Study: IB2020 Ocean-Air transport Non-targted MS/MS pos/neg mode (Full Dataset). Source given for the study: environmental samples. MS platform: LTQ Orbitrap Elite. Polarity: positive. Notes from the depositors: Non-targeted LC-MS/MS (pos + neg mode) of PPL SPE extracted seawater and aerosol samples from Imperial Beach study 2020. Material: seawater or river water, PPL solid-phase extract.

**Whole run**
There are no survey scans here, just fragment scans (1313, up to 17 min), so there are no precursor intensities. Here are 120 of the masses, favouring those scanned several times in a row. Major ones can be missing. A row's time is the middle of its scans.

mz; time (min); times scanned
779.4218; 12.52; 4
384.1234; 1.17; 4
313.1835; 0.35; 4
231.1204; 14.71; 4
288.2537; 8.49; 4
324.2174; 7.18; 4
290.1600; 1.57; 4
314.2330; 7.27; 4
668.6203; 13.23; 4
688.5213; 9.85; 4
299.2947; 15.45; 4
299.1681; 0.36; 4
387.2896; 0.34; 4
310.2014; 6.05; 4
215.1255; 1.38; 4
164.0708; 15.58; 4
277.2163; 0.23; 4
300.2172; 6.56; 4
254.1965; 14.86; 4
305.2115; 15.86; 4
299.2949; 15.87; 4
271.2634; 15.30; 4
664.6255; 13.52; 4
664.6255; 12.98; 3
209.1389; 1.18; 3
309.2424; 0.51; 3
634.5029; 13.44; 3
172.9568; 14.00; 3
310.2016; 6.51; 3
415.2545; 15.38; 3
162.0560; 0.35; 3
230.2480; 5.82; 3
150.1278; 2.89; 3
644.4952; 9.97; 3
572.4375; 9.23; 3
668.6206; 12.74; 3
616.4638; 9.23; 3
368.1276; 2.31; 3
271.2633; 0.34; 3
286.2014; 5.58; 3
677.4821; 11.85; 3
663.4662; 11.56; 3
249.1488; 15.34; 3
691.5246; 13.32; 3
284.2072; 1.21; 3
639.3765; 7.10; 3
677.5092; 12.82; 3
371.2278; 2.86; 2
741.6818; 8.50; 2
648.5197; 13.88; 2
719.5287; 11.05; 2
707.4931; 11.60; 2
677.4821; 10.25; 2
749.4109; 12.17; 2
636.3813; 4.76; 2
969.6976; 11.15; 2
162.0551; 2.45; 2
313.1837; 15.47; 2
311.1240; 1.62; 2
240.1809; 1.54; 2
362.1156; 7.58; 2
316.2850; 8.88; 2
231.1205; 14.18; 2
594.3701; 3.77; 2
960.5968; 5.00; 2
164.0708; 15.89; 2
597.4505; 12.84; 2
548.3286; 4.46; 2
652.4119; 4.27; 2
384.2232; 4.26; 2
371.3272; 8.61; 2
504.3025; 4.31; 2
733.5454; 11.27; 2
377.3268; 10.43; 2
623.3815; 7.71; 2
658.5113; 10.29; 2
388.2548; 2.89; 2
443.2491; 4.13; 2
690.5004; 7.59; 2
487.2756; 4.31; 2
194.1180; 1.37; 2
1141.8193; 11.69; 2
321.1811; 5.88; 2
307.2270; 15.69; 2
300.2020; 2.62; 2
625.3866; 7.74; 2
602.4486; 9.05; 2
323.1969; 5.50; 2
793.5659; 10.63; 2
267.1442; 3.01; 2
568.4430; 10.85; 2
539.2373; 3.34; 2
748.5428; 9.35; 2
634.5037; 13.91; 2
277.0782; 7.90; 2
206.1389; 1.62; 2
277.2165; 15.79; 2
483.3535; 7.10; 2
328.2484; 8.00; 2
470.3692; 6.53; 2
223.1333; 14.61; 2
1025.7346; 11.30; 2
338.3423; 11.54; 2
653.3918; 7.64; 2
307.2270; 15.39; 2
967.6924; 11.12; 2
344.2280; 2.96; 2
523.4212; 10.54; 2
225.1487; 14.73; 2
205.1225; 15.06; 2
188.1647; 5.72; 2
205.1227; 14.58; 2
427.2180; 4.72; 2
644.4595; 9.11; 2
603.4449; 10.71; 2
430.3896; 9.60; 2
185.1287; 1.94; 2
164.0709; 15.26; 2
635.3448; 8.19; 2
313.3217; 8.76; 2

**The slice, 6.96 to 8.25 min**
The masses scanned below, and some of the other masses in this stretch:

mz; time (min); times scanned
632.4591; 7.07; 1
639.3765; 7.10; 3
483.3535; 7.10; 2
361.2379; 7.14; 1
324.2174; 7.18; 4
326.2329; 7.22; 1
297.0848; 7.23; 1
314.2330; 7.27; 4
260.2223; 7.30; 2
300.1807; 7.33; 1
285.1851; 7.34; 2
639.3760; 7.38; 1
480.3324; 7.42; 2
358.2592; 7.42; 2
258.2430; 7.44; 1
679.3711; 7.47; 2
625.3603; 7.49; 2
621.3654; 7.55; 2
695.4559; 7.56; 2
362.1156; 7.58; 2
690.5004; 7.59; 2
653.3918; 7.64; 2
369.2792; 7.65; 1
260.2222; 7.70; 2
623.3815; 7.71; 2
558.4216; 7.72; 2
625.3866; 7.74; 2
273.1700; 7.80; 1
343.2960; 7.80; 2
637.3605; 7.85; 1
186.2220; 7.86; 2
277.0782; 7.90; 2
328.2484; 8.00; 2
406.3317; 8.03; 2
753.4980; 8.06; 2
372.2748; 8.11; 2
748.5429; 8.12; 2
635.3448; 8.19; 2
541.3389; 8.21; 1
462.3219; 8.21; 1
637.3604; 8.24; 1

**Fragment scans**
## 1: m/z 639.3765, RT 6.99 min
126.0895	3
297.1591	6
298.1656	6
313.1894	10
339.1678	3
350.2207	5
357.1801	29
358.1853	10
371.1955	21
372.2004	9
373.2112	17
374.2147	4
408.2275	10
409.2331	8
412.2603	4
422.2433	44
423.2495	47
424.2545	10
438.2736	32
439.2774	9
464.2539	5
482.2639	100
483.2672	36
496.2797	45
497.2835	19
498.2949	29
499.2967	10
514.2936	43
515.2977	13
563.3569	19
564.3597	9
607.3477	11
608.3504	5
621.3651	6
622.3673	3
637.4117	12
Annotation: C35H51N4O7+; most likely C35H50N4O7 as [M+H]+. No structure assigned. A better scan would help confirm this.
Peak assignments:
  297.1591 C18H21N2O2+
  313.1894 C19H25N2O2+
  350.2207 C22H28N3O+
  357.1801 C20H25N2O4+
  371.1955 C21H27N2O4+
  373.2112 C21H29N2O4+
  408.2275 C24H30N3O3+
  409.2331 C21H33N2O6+
  422.2433 C25H32N3O3+
  423.2495 C25H33N3O3+•
  438.2736 C26H36N3O3+
  482.2639 C27H36N3O5+
  496.2797 C28H38N3O5+
  498.2949 C28H40N3O5+
  514.2936 C33H40NO4+
  563.3569 C33H47N4O4+ (loss of C2H4O3)
  607.3477 C34H47N4O6+ (loss of CH4O)

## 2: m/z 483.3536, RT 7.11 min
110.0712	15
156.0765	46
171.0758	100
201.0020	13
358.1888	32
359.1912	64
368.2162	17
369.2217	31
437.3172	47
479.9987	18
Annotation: Ion formula probably C24H51O9+. A better scan would help confirm this.

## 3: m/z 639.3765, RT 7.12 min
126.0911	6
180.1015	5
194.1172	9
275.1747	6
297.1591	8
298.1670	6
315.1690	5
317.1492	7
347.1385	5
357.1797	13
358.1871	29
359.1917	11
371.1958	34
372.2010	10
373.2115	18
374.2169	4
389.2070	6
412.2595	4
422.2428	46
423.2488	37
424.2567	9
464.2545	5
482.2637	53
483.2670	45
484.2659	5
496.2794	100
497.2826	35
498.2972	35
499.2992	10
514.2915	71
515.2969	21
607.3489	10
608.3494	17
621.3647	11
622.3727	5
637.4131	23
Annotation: C35H51N4O7+; most likely C35H50N4O7 as [M+H]+. No structure assigned.
Peak assignments:
  126.0911 C7H12NO+
  180.1015 C10H14NO2+
  194.1172 C11H16NO2+
  275.1747 C16H23N2O2+
  297.1591 C18H21N2O2+
  315.1690 C18H23N2O3+
  317.1492 C17H21N2O4+
  347.1385 C21H19N2O3+
  357.1797 C20H25N2O4+
  358.1871 C20H26N2O4+•
  371.1958 C21H27N2O4+
  373.2115 C21H29N2O4+
  389.2070 C21H29N2O5+
  422.2428 C25H32N3O3+
  423.2488 C22H35N2O6+
  424.2567 C25H34N3O3+
  482.2637 C27H36N3O5+
  496.2794 C28H38N3O5+
  498.2972 C33H40NO3+
  514.2915 C33H40NO4+
  607.3489 C34H47N4O6+ (loss of CH4O)
  621.3647 C35H49N4O6+ (loss of H2O)

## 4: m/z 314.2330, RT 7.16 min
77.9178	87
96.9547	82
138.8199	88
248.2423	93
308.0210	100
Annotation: Composition C17H32NO4+; not identified further. A better scan would help confirm this.

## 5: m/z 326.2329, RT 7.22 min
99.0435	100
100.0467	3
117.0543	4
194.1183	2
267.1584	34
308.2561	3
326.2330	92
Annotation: Ion formula probably C18H32NO4+.
Peak assignments:
  99.0435 C5H7O2+
  267.1584 C15H23O4+ (loss of C3H9N)
  326.2330 C18H32NO4+ precursor

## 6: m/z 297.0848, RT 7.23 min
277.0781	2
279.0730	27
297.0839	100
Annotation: [M+H]+ of C14H11F3N2O2: Flunixin, Cc1c(Nc2ncccc2C(=O)O)cccc1C(F)(F)F. Class: Benzene and substituted derivatives.
Peak assignments:
  277.0781 C14H11F2N2O2+ (loss of HF)
  279.0730 C14H10F3N2O+ (loss of H2O)
  297.0839 C14H12F3N2O2+ precursor
Chance of each structure for C14H11F3N2O2 [M+H]+:
  Flunixin, Cc1c(Nc2ncccc2C(=O)O)cccc1C(F)(F)F: 0.96
  not listed: 0.04

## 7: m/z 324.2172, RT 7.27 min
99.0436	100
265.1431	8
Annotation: Composition C18H30NO4+; not identified further.
Peak assignments:
  99.0436 C5H7O2+
  265.1431 C15H21O4+ (loss of C3H9N)

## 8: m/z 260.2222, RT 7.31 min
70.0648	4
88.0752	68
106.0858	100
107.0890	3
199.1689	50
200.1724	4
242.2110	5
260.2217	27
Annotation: [M+H]+ of C14H29NO3, probably N,N-bis(2-hydroxyethyl)decanamide, CCCCCCCCCC(=O)N(CCO)CCO.
Peak assignments:
  88.0752 C4H10NO+
  106.0858 C4H12NO2+ from *N(CCO)CCO
  199.1689 C12H23O2+ (loss of C2H7NO)
  242.2110 C14H28NO2+ (loss of H2O)
  260.2217 C14H30NO3+ precursor
Chance of each structure for C14H29NO3 [M+H]+:
  N,N-bis(2-hydroxyethyl)decanamide, CCCCCCCCCC(=O)N(CCO)CCO: 0.77
  not listed: 0.23

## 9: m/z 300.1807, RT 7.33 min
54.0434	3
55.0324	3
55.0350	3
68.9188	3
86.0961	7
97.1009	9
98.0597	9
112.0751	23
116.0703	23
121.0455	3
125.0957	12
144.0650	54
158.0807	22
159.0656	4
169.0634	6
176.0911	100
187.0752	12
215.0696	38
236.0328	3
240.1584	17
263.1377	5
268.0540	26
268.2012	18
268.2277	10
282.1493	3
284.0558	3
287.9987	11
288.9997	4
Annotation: Composition C15H26NO5+; not identified further. Class: Carboxylic acids and derivatives.
Peak assignments:
  86.0961 C5H12N+
  97.1009 C7H13+
  98.0597 C5H8NO+
  112.0751 C6H10NO+
  116.0703 C5H10NO2+
  125.0957 C8H13O+
  144.0650 C6H10NO3+
  158.0807 C7H12NO3+
  169.0634 C12H9O+
  176.0911 C7H14NO4+
  187.0752 C12H11O2+
  240.1584 C13H22NO3+ (loss of C2H4O2)

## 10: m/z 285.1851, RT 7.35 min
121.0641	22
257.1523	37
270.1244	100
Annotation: Ion formula probably C19H25O2+.

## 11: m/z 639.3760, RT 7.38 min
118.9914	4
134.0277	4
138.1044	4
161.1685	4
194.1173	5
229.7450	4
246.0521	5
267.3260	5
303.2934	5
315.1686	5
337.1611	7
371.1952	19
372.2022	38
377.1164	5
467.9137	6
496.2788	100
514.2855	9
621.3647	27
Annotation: Ion formula probably C35H51N4O7+.
Peak assignments:
  194.1173 C11H16NO2+
  315.1686 C18H23N2O3+
  371.1952 C21H27N2O4+
  372.2022 C21H28N2O4+•
  496.2788 C28H38N3O5+
  621.3647 C35H49N4O6+ (loss of H2O)

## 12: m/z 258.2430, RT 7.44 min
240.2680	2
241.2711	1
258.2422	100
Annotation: Composition C15H32NO2+; not identified further. A better scan would help confirm this.

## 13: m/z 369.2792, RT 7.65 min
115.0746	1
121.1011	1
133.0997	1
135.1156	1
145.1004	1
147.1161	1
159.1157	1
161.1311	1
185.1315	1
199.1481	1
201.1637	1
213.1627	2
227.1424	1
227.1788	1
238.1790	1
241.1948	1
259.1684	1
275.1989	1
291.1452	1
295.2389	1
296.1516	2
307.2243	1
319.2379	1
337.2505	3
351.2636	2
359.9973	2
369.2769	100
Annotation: C25H37O2+; most likely C25H40O4 as [M+H-2H2O]+. No structure assigned.
Peak assignments:
  115.0746 C6H11O2+
  121.1011 C9H13+
  133.0997 C10H13+
  135.1156 C10H15+
  145.1004 C11H13+
  147.1161 C11H15+
  159.1157 C12H15+
  161.1311 C12H17+
  185.1315 C14H17+
  199.1481 C15H19+
  201.1637 C15H21+
  213.1627 C16H21+
  227.1424 C16H19O+
  227.1788 C17H23+
  241.1948 C18H25+
  259.1684 C17H23O2+
  275.1989 C18H27O2+ (loss of C7H10)
  337.2505 C24H33O+ (loss of CH4O)
  369.2769 C25H37O2+ precursor

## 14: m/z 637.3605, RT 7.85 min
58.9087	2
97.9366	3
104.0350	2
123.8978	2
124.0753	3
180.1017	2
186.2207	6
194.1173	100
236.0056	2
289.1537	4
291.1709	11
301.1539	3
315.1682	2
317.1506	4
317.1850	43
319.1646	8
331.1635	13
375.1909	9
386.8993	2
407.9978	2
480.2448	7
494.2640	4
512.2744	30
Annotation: C35H49N4O7+; most likely C35H48N4O7 as [M+H]+. No structure assigned.
Peak assignments:
  186.2207 C12H28N+
  194.1173 C11H16NO2+
  289.1537 C16H21N2O3+
  291.1709 C19H21N3+•
  317.1850 C18H25N2O3+
  319.1646 C17H23N2O4+
  331.1635 C18H23N2O4+
  375.1909 C20H27N2O5+
  494.2640 C28H36N3O5+
  512.2744 C28H38N3O6+

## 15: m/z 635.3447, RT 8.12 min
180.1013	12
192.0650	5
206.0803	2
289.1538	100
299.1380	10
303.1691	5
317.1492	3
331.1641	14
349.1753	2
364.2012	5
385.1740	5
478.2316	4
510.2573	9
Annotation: C35H47N4O7+; most likely C35H46N4O7 as [M+H]+. No structure assigned.
Peak assignments:
  180.1013 C10H14NO2+
  192.0650 C10H10NO3+
  289.1538 C16H21N2O3+
  299.1380 C17H19N2O3+
  303.1691 C17H23N2O3+
  331.1641 C18H23N2O4+
  364.2012 C22H26N3O2+
  385.1740 C21H25N2O5+
  478.2316 C27H32N3O5+
  510.2573 C28H36N3O6+

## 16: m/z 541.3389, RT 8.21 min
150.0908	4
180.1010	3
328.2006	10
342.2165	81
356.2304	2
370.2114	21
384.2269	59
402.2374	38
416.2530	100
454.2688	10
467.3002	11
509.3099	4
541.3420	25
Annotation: C30H45N4O5+; most likely C30H44N4O5 as [M+H]+. No structure assigned.
Peak assignments:
  328.2006 C19H26N3O2+
  342.2165 C20H28N3O2+
  370.2114 C21H28N3O3+
  384.2269 C22H30N3O3+
  402.2374 C22H32N3O4+
  416.2530 C23H34N3O4+
  454.2688 C26H36N3O4+ (loss of C4H9NO)
  467.3002 C27H39N4O3+ (loss of C3H6O2)
  541.3420 C30H45N4O5+ precursor

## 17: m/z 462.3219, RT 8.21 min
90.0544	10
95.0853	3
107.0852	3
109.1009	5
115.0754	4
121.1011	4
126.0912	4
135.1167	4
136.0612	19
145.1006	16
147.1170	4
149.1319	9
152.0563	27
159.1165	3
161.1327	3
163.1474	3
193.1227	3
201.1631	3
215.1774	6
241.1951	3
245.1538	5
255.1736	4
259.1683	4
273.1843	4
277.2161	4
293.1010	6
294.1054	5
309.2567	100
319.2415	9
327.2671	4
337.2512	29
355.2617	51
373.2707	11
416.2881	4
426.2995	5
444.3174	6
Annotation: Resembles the [M+H]+ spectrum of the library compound (CC(CCC(=O)OCC=CCO)C1CCC2C3CCC4CC(O)CCC4(C)C3CC(=O)C12C, m/z 461.3262); the precursor differs by +N -CH. Formula C27H43NO5, [M+H]+. The link is tentative.
Peak assignments:
  95.0853 C7H11+
  107.0852 C8H11+
  109.1009 C8H13+
  121.1011 C9H13+
  126.0912 C7H12NO+
  135.1167 C10H15+
  145.1006 C11H13+
  147.1170 C11H15+
  149.1319 C11H17+
  159.1165 C12H15+
  161.1327 C12H17+
  163.1474 C12H19+
  201.1631 C15H21+
  255.1736 C18H23O+
  259.1683 C17H23O2+
  273.1843 C18H25O2+
  309.2567 C23H33+
  319.2415 C24H31+
  327.2671 C23H35O+

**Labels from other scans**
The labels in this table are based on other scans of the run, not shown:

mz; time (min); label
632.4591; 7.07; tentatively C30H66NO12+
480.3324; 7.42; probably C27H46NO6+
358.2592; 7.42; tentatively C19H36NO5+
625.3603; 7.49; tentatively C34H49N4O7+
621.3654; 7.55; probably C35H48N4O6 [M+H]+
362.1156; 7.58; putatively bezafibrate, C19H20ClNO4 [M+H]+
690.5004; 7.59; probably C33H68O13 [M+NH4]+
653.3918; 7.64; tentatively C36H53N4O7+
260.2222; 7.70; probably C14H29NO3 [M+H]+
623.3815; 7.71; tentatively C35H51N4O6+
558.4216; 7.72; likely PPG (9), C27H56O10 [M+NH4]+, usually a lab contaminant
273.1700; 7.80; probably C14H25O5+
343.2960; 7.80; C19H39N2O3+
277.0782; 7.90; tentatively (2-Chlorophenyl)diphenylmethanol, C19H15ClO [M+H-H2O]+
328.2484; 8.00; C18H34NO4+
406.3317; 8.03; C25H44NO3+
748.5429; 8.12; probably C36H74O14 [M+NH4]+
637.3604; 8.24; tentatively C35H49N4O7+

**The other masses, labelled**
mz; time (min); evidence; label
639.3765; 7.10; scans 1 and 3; probably C35H50N4O7 [M+H]+
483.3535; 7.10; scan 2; tentatively C24H51O9+
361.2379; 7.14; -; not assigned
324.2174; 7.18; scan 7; C18H30NO4+
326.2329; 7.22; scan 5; tentatively C18H32NO4+
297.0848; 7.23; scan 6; Flunixin, C14H11F3N2O2 [M+H]+
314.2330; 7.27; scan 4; probably C17H32NO4+
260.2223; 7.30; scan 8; likely N,N-bis(2-hydroxyethyl)decanamide, C14H29NO3 [M+H]+, usually a lab contaminant
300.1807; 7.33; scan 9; C15H26NO5+
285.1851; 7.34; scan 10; tentatively C19H25O2+
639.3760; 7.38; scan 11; tentatively C35H51N4O7+
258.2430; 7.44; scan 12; probably C15H32NO2+
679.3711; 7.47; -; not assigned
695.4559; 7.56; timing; probably [M+Na]+ of the molecule that gives 690.5004 (C33H68O13)
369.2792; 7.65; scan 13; probably C25H40O4 [M+H-2H2O]+
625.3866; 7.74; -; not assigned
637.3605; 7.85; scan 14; probably C35H48N4O7 [M+H]+
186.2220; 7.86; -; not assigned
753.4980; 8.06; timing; probably [M+Na]+ of the molecule that gives 748.5429 (C36H74O14)
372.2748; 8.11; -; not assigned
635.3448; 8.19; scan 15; probably C35H46N4O7 [M+H]+
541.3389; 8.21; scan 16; probably C30H44N4O5 [M+H]+
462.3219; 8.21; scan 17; probably C27H43NO5 [M+H]+

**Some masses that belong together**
- At 7.59 min, 2 masses probably come from one molecule, C33H68O13: 690.5004 [M+NH4]+ and 695.4559 [M+Na]+.
- At 8.12 min, 2 masses probably come from one molecule, C36H74O14: 748.5429 [M+NH4]+ and 753.4980 [M+Na]+.